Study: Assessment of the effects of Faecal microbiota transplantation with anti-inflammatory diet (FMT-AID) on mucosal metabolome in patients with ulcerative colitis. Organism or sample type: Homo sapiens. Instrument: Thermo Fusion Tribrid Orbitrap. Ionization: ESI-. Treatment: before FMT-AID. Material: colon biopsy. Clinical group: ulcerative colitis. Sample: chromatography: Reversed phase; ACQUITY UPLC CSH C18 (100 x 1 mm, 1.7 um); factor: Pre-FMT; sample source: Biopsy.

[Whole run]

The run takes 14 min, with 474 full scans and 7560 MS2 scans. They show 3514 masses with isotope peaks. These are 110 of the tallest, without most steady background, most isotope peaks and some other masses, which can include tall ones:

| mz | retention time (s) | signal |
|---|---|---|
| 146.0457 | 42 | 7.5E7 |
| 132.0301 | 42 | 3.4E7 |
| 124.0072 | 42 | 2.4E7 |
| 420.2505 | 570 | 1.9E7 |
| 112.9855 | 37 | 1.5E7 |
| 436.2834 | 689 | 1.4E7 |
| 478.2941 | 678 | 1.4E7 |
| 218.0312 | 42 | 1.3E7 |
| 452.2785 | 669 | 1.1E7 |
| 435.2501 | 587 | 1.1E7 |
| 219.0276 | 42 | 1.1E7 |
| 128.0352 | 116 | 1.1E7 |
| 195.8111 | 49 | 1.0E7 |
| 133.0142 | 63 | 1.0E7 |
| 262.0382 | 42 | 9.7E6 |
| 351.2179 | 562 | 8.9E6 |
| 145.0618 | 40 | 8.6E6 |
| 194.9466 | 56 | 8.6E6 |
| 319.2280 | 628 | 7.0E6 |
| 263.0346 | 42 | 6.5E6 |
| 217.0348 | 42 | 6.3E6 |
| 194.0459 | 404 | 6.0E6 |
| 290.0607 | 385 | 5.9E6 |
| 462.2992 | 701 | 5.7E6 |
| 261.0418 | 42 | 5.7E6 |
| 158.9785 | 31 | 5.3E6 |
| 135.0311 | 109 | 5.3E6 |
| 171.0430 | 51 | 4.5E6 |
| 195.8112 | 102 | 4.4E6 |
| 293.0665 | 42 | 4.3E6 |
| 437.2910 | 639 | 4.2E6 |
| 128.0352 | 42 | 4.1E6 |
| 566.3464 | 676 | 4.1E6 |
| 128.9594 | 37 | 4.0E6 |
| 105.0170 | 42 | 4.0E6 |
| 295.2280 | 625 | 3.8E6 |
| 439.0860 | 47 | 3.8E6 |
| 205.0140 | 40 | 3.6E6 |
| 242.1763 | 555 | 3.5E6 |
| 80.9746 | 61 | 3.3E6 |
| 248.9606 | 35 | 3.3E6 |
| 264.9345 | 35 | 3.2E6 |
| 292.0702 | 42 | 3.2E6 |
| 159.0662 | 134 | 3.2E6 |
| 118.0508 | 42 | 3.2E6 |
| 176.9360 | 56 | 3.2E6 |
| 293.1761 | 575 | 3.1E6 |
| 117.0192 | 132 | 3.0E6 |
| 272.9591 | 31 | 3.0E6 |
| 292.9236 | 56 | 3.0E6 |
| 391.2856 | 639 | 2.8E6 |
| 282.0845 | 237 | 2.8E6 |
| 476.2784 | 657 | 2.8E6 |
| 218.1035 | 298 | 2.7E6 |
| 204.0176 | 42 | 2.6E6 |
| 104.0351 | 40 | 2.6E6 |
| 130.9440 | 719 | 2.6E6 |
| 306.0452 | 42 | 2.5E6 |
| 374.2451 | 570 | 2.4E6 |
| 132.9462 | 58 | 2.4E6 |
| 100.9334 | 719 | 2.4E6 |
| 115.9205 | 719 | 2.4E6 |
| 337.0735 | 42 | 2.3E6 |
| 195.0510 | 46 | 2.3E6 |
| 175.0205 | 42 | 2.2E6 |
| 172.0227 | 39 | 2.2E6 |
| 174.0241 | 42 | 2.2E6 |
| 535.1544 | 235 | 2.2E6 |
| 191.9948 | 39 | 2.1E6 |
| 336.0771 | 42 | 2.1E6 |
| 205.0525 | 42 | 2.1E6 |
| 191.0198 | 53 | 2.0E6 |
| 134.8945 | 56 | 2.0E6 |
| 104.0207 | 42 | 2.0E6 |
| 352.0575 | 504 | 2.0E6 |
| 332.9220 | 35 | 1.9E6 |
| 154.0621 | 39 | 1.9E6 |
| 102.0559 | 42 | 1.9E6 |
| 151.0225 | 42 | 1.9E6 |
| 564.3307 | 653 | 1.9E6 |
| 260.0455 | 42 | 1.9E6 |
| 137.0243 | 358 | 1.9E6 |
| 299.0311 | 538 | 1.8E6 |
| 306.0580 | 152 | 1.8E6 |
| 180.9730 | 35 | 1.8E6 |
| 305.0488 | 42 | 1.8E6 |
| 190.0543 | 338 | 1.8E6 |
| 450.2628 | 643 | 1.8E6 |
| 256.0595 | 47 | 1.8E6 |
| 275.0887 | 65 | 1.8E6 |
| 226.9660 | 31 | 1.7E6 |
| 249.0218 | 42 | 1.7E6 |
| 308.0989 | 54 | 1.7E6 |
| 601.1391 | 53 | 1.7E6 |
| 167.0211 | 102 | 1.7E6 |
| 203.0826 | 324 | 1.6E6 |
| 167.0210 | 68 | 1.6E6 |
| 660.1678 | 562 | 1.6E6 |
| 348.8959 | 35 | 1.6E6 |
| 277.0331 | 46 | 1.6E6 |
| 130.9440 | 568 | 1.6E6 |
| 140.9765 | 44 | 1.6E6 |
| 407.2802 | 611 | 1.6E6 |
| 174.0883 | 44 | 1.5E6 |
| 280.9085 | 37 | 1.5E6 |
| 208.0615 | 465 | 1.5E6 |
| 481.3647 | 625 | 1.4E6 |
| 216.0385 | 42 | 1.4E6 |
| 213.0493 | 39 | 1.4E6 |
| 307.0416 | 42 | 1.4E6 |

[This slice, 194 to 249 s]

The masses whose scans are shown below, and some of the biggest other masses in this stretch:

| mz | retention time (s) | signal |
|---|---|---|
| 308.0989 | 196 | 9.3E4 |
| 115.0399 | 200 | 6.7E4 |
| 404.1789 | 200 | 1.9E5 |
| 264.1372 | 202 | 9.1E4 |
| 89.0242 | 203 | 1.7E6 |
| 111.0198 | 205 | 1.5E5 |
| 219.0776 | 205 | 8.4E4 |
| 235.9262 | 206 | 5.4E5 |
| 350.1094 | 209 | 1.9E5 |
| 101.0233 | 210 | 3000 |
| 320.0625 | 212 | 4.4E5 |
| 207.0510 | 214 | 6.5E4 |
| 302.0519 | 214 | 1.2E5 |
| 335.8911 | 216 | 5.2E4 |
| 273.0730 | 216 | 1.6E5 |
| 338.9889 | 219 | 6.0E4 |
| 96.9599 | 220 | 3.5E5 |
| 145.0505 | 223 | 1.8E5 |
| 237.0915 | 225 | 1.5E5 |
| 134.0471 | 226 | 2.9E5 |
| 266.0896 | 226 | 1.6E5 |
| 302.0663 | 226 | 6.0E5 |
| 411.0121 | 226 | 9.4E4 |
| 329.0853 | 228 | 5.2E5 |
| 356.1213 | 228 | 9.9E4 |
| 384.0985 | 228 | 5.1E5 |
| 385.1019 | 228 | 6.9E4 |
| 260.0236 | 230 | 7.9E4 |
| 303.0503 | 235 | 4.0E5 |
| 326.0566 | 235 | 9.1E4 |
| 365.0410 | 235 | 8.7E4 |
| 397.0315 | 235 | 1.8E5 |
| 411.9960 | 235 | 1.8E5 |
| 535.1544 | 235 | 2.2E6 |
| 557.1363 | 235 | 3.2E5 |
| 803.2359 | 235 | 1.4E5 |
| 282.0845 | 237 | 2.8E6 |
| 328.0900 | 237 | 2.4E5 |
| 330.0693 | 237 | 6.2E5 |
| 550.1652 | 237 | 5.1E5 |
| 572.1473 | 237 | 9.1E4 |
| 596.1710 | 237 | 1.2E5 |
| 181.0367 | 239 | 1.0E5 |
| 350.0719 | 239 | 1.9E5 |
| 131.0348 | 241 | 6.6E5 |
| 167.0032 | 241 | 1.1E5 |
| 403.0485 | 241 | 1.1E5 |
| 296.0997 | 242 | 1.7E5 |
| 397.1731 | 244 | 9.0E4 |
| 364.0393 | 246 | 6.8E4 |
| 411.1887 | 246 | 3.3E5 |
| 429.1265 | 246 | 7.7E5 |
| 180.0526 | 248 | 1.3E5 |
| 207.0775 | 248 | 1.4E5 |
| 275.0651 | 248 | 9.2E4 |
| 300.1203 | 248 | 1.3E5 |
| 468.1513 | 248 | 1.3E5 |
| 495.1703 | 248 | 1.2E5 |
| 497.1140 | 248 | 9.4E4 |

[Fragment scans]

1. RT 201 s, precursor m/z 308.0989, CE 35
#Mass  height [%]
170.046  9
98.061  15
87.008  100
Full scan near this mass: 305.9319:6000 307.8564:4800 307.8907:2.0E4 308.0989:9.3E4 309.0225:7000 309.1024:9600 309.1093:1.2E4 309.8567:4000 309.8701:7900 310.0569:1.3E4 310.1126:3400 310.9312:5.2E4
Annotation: Tentatively N-acetylneuraminate, CC(=O)NC1C(O)CC(O)(C(=O)O)OC1C(O)C(O)CO (C11H19NO9, [M-H]-). Estimated probability 0.52. Likely class: Organooxygen compounds.
Possible structures for C11H19NO9 [M-H]- (probability): 52% N-acetylneuraminate, CC(=O)NC1C(O)CC(O)(C(=O)O)OC1C(O)C(O)CO; 8% Aceneuramic acid, CC(=O)NC(C(O)CC(=O)C(=O)O)C(O)C(O)C(O)CO; 40% not listed
Annotated peaks: m/z 87.008 C3H3O3-; m/z 98.061 C5H8NO-; m/z 170.046 C7H8NO4-

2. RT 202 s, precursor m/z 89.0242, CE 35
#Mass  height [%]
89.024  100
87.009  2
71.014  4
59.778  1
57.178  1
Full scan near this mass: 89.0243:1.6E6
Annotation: C3H5O3-; most likely C3H6O3 as [M-H]-. No structure assigned.

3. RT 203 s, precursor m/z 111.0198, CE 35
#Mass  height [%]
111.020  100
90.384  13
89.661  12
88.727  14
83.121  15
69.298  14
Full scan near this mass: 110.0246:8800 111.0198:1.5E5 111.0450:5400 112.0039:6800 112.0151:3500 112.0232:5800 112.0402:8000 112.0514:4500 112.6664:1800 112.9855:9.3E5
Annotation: Ion formula probably C4H3N2O2-. This scan alone may not settle the call.

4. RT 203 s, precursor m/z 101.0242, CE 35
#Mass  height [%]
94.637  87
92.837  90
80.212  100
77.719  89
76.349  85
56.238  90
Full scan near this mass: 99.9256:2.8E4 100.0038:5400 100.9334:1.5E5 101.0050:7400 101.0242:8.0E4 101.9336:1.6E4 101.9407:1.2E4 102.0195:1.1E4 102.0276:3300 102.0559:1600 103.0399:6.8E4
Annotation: Ion formula probably C4H5O3-. This scan alone may not settle the call. Much of the strong signal is not assigned to this ion. The spectrum may be mixed.

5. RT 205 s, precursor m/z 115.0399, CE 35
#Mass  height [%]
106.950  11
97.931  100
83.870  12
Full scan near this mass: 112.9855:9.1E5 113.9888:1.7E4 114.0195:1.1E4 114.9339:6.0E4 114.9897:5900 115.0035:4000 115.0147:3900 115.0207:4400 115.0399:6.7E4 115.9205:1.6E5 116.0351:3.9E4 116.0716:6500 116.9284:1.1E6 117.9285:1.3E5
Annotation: Ion formula C5H7O3-; adduct and structure open. This scan alone may not settle the call. Much of the strong signal is not assigned to this ion. The spectrum may be mixed.

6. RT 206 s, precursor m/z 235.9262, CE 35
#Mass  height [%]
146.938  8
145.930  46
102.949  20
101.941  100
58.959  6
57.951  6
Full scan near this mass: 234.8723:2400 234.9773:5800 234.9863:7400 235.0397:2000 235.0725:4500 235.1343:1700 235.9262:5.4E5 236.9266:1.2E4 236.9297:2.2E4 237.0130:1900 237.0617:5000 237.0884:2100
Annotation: Reads as inorganic or metal-containing ion. Estimated probability 0.80.

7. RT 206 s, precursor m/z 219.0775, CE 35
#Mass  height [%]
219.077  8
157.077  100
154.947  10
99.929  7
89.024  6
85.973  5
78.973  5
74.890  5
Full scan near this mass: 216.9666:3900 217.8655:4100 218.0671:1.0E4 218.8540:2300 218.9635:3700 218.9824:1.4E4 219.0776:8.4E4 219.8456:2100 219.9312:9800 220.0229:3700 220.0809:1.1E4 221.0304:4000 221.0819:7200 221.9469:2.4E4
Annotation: C11H11N2O3-; most likely C11H12N2O3 as [M-H]-. No structure assigned. This scan alone may not settle the call. Estimated probability 0.92.
Possible structures for C11H12N2O3 [M-H]- (probability): 27% O=C(O)C1CC2(O)c3ccccc3NC2N1; 18% Oxindolylalanine, NC(CC1C(=O)Nc2ccccc21)C(=O)O; 6% O=C(O)C1CC2c3ccccc3NOC2N1; 49% not listed
Annotated peaks: m/z 89.024 C3H5O3-; m/z 157.077 C10H9N2-; m/z 219.077 C11H11N2O3- (precursor)

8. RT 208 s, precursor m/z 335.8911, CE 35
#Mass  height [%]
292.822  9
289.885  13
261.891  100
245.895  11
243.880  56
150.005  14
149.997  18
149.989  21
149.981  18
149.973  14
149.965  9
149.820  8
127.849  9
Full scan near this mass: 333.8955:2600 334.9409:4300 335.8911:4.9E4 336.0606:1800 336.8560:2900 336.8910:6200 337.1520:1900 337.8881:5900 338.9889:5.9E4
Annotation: Reads as inorganic or metal-containing ion. Estimated probability 0.80.

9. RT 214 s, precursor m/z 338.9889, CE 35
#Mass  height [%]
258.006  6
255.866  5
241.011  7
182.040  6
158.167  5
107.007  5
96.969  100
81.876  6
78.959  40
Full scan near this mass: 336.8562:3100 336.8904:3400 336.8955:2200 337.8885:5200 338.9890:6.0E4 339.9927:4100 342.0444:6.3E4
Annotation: C6H13O12P2-; most likely C6H14O12P2 as [M-H]-. No structure assigned. Estimated probability 0.97. Likely class: Organooxygen compounds.
Annotated peaks: m/z 78.959 O3P-; m/z 96.969 H2O4P-; m/z 241.011 C6H10O8P-

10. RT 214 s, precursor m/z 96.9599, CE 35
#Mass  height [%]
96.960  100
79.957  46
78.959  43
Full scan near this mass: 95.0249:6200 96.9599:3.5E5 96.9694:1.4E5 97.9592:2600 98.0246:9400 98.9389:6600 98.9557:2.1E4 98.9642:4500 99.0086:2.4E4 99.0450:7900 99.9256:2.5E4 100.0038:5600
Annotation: Ion formula HO4S-; adduct and structure open. May be an in-source fragment. Estimated probability 0.95.

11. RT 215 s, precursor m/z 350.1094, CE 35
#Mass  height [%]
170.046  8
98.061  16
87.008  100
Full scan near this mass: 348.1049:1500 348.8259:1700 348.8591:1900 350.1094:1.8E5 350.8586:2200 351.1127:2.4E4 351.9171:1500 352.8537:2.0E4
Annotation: C13H20NO10-; most likely C13H21NO10 as [M-H]-. No structure assigned. Estimated probability 0.95. Likely class: Organooxygen compounds.
Possible structures for C13H21NO10 [M-H]- (probability): 47% N-Acetyl-9-O-acetylneuraminic acid, CC(=O)NC1C(O)CC(O)(C(=O)O)OC1C(O)C(O)COC(C)=O; 10% 7-O-Acetyl-N-acetylneuraminic acid, CC(=O)NC1C(O)CC(O)(C(=O)O)OC1C(OC(C)=O)C(O)CO; 5% CC(=O)NC(C(O)CC(=O)C(=O)O)C(O)C(O)C(O)COC(C)=O; 4% CC(=O)NC1C(O)CC(O)(C(=O)O)OC1C(O)C(CO)OC(C)=O; 3% CC(=O)NC1C(OC(C)=O)CC(O)(C(=O)O)OC1C(O)C(O)CO; 31% not listed
Annotated peaks: m/z 87.008 C3H3O3-; m/z 98.061 C5H8NO-; m/z 170.046 C7H8NO4-

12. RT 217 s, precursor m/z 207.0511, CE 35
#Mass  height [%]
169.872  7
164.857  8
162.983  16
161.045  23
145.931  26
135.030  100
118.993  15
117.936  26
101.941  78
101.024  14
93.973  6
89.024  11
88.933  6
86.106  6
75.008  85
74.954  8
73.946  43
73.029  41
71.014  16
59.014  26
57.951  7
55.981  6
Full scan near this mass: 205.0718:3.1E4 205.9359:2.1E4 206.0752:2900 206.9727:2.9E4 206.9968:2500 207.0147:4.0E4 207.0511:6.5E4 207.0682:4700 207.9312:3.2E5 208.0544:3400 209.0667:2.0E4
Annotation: Ion formula C7H11O7-; adduct and structure open. Estimated probability 0.99.
Annotated peaks: m/z 59.014 C2H3O2-; m/z 71.014 C3H3O2-; m/z 73.029 C3H5O2-; m/z 75.008 C2H3O3-; m/z 89.024 C3H5O3-; m/z 101.024 C4H5O3-; m/z 135.030 C4H7O5-; m/z 161.045 C6H9O5-

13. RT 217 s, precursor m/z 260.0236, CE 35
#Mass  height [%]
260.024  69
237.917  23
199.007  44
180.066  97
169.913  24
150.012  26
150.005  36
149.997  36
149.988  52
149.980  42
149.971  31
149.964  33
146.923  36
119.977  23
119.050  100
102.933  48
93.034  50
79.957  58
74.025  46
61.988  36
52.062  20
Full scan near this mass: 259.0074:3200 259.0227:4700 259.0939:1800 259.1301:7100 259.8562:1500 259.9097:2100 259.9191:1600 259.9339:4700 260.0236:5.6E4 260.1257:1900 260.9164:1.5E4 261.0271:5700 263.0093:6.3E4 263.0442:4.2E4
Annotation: Precursor loses SO3 to 180.066. Tentative formulas, best first: C9H10NO6S- 0.88. Under C9H10NO6S-: assigned product ions: 199.007 C8H7O4S-, 180.066 C9H10NO3-, 150.005 C3H4NO6-, 119.050 C8H7O-, 93.034 C6H5O-, 74.025 C2H4NO2-. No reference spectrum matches.

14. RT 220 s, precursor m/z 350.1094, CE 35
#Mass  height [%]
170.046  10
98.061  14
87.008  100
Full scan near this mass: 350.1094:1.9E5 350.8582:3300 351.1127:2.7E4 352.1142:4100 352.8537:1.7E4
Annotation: C13H20NO10-; most likely C13H21NO10 as [M-H]-. No structure assigned. Estimated probability 0.96. Likely class: Organooxygen compounds.
Possible structures for C13H21NO10 [M-H]- (probability): 47% N-Acetyl-9-O-acetylneuraminic acid, CC(=O)NC1C(O)CC(O)(C(=O)O)OC1C(O)C(O)COC(C)=O; 10% 7-O-Acetyl-N-acetylneuraminic acid, CC(=O)NC1C(O)CC(O)(C(=O)O)OC1C(OC(C)=O)C(O)CO; 5% CC(=O)NC(C(O)CC(=O)C(=O)O)C(O)C(O)C(O)COC(C)=O; 4% CC(=O)NC1C(O)CC(O)(C(=O)O)OC1C(O)C(CO)OC(C)=O; 3% CC(=O)NC1C(OC(C)=O)CC(O)(C(=O)O)OC1C(O)C(O)CO; 31% not listed
Annotated peaks: m/z 87.008 C3H3O3-; m/z 98.061 C5H8NO-; m/z 170.046 C7H8NO4-

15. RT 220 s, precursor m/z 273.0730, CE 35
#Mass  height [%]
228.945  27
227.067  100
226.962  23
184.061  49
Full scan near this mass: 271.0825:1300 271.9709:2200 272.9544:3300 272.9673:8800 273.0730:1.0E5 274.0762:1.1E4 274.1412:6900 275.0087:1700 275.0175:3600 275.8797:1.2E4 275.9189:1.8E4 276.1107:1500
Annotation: Ion formula C10H13N2O7-; adduct and structure open. Estimated probability 1.00.
Annotated peaks: m/z 184.061 C8H10NO4-; m/z 227.067 C9H11N2O5-

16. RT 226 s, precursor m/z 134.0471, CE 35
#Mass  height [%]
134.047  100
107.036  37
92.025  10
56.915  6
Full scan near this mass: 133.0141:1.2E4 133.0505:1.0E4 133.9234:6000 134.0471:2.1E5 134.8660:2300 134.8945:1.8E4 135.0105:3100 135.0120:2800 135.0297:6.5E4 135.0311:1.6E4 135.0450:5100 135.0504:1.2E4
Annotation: Ion formula C5H4N5-; adduct and structure open. May be an in-source fragment. Estimated probability 0.92.
Annotated peaks: m/z 92.025 C4H2N3-; m/z 107.036 C4H3N4-; m/z 134.047 C5H4N5- (precursor)

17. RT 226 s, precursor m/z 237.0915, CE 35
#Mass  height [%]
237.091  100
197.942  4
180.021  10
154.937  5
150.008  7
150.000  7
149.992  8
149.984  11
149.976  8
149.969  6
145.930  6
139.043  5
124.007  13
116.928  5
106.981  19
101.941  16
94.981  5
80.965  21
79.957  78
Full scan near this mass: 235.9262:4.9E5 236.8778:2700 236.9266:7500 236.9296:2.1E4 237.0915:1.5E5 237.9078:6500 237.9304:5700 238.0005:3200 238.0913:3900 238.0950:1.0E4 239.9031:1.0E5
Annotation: C8H17N2O4S-; most likely C8H18N2O4S as [M-H]-. No structure assigned. Estimated probability 0.97.
Possible structures for C8H18N2O4S [M-H]- (probability): 4% NCCCCCC(=O)NCCS(=O)(=O)O (in silico); 4% CCNCCCC(=O)NCCS(=O)(=O)O (in silico); 3% CN(C)CCCC(=O)NCCS(=O)(=O)O (in silico); 89% not listed
Annotated peaks: m/z 80.965 HO3S-; m/z 94.981 CH3O3S-; m/z 106.981 C2H3O3S-; m/z 124.007 C2H6NO3S-; m/z 139.043 C4H11O3S-; m/z 237.091 C8H17N2O4S- (precursor)

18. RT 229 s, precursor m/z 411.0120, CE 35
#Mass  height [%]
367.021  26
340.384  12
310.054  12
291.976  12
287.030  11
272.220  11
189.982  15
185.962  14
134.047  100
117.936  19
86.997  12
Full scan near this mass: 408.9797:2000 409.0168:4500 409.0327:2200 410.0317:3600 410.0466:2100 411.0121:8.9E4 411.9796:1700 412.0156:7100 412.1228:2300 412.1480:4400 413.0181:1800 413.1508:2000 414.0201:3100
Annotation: Precursor loses CO2 to 367.021. No formula scored well. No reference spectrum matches.

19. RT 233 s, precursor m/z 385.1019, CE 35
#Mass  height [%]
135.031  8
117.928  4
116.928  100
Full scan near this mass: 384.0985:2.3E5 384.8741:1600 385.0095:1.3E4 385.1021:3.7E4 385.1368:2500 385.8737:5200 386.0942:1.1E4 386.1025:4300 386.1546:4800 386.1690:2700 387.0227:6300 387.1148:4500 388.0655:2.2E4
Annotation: Ion formula C14H18N5O6S-; adduct and structure open. The selected precursor is its M+1 isotope peak.

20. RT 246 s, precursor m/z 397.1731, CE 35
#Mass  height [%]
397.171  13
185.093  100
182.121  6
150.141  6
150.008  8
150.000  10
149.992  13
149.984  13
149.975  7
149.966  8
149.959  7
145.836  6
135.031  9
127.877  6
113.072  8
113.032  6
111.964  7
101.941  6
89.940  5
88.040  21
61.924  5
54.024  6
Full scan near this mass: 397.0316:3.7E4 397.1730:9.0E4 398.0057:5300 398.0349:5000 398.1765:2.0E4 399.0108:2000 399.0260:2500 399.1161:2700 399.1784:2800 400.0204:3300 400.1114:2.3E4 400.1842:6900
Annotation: No formula scored well. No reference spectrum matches.

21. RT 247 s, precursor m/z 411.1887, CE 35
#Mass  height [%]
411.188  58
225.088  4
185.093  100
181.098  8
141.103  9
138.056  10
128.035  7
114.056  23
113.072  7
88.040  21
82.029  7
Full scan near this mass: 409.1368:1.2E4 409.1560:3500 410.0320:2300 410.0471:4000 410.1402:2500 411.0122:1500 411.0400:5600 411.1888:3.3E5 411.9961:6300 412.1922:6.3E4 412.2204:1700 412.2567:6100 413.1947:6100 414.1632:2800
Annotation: C18H27N4O7-; most likely C18H28N4O7 as [M-H]-. No structure assigned. Estimated probability 1.00. Likely class: Polypeptides.
Possible structures for C18H28N4O7 [M-H]- (probability): 10% CC(NC(=O)C1CCCN1C(=O)C1CCCN1C(=O)C(N)CCC(=O)O)C(=O)O (in silico); 8% CC(NC(=O)C1CCCN1C(=O)C(CCC(=O)O)NC(=O)C1CCCN1)C(=O)O (in silico); 82% not listed
Annotated peaks: m/z 82.029 C4H4NO-; m/z 88.040 C3H6NO2-; m/z 113.072 C5H9N2O-; m/z 114.056 C5H8NO2-; m/z 128.035 C5H6NO3-; m/z 138.056 C7H8NO2-; m/z 141.103 C7H13N2O-; m/z 181.098 C9H13N2O2-; m/z 185.093 C8H13N2O3-; m/z 225.088 C10H13N2O4-; m/z 411.188 C18H27N4O7- (precursor)

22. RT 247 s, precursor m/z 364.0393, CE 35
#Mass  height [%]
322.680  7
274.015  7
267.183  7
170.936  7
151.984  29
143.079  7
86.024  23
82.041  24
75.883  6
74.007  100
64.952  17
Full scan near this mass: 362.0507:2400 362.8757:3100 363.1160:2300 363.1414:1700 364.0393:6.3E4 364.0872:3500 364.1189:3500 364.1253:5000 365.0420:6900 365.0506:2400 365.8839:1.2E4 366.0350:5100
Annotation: Best formula C10H15N5O6S2 as [M-H]-; not identified further.
Annotated peaks: m/z 64.952 HS2-; m/z 74.007 C2H4NS-; m/z 82.041 C3H4N3-; m/z 86.024 C3H4NO2-; m/z 151.984 C3H6NO2S2-

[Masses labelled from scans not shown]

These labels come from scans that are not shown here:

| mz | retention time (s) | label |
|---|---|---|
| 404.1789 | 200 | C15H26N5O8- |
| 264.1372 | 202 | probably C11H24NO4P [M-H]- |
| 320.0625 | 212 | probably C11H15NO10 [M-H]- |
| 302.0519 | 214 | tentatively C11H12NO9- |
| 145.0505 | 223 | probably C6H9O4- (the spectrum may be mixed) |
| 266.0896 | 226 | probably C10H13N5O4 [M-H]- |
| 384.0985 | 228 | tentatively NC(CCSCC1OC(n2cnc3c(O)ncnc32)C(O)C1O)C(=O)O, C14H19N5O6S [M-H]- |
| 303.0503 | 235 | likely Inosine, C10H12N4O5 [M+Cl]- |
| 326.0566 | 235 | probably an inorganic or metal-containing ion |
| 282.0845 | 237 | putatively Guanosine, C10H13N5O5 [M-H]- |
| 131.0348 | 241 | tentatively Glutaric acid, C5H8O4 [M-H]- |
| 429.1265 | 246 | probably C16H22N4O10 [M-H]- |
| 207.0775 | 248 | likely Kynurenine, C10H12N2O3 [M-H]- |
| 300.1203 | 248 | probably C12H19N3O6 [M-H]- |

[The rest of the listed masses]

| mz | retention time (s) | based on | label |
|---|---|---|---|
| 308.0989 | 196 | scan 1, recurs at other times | tentatively N-acetylneuraminate, C11H19NO9 [M-H]- (perhaps background, or a peak's tail) |
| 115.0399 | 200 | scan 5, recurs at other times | probably C5H7O3- (the spectrum may be mixed) (perhaps background, or a peak's tail) |
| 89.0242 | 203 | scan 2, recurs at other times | probably C3H6O3 [M-H]- (perhaps background, or a peak's tail) |
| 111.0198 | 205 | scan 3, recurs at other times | tentatively C4H3N2O2- (perhaps background, or a peak's tail) |
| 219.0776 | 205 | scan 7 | probably C11H12N2O3 [M-H]- |
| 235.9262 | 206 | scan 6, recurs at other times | probably an inorganic or metal-containing ion (perhaps background, or a peak's tail) |
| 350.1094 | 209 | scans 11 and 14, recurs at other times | probably C13H21NO10 [M-H]- (perhaps background, or a peak's tail) |
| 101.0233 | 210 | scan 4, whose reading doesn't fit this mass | unlabelled |
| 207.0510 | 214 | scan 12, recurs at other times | C7H11O7- (perhaps background, or a peak's tail) |
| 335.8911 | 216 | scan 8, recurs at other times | probably an inorganic or metal-containing ion (perhaps background, or a peak's tail) |
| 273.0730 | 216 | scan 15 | C10H13N2O7- |
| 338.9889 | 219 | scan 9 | probably C6H14O12P2 [M-H]- |
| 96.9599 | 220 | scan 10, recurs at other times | probably HO4S- (perhaps background, or a peak's tail) |
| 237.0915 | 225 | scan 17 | probably C8H18N2O4S [M-H]- |
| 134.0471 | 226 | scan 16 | C5H4N5- |
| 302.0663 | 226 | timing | probably [M+Cl]- of the molecule that gives 266.0896 (C10H13N5O4) |
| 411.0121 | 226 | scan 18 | unlabelled |
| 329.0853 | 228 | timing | probably [M+NO3]- of the molecule that gives 266.0896 (C10H13N5O4) |
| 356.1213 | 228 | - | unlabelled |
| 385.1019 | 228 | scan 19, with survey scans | probably an isotope peak of 384.0985 |
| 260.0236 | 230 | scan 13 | unlabelled |
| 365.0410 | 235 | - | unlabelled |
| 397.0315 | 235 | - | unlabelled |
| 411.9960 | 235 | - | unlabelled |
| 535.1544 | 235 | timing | probably [2M-H]- of the molecule that gives 303.0503 (likely Inosine) |
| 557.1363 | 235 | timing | probably [2M+Na-2H]- of the molecule that gives 303.0503 (likely Inosine) |
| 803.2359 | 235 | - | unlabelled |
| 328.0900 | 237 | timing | probably [M+HCOO]- of the molecule that gives 282.0845 (putatively Guanosine) |
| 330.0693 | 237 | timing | probably [M+NO3]- of the molecule that gives 303.0503 (likely Inosine) |
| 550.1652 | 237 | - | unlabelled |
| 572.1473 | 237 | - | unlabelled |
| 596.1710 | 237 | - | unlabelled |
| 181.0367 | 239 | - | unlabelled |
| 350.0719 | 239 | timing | probably [M-H+HCOONa]- of the molecule that gives 282.0845 (putatively Guanosine) |
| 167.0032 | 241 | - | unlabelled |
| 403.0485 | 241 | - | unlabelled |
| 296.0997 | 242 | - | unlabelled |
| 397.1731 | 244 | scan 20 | unlabelled |
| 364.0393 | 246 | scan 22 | probably C10H15N5O6S2 [M-H]- |
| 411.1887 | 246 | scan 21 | probably C18H28N4O7 [M-H]- |
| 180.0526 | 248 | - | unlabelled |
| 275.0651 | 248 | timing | probably [M-H+HCOONa]- of the molecule that gives 207.0775 (likely Kynurenine) |
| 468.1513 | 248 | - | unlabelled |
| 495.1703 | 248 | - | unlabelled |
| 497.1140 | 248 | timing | probably [M-H+HCOONa]- of the molecule that gives 429.1265 (C16H22N4O10) |

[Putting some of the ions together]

- At 226 s, 3 masses probably come from one molecule, C10H13N5O4: 266.0896 [M-H]-, 302.0663 [M+Cl]- and 329.0853 [M+NO3]-.
- At 235 s, 4 masses probably come from one molecule, likely Inosine (C10H12N4O5): 303.0503 [M+Cl]-, 330.0693 [M+NO3]-, 535.1544 [2M-H]- and 557.1363 [2M+Na-2H]-.
- At 237 s, 3 masses probably come from one molecule, putatively Guanosine (C10H13N5O5): 282.0845 [M-H]-, 328.0900 [M+HCOO]- and 350.0719 [M-H+HCOONa]-.
- At 246 s, 2 masses probably come from one molecule, C16H22N4O10: 429.1265 [M-H]- and 497.1140 [M-H+HCOONa]-.
- At 248 s, 2 masses probably come from one molecule, likely Kynurenine (C10H12N2O3): 207.0775 [M-H]- and 275.0651 [M-H+HCOONa]-.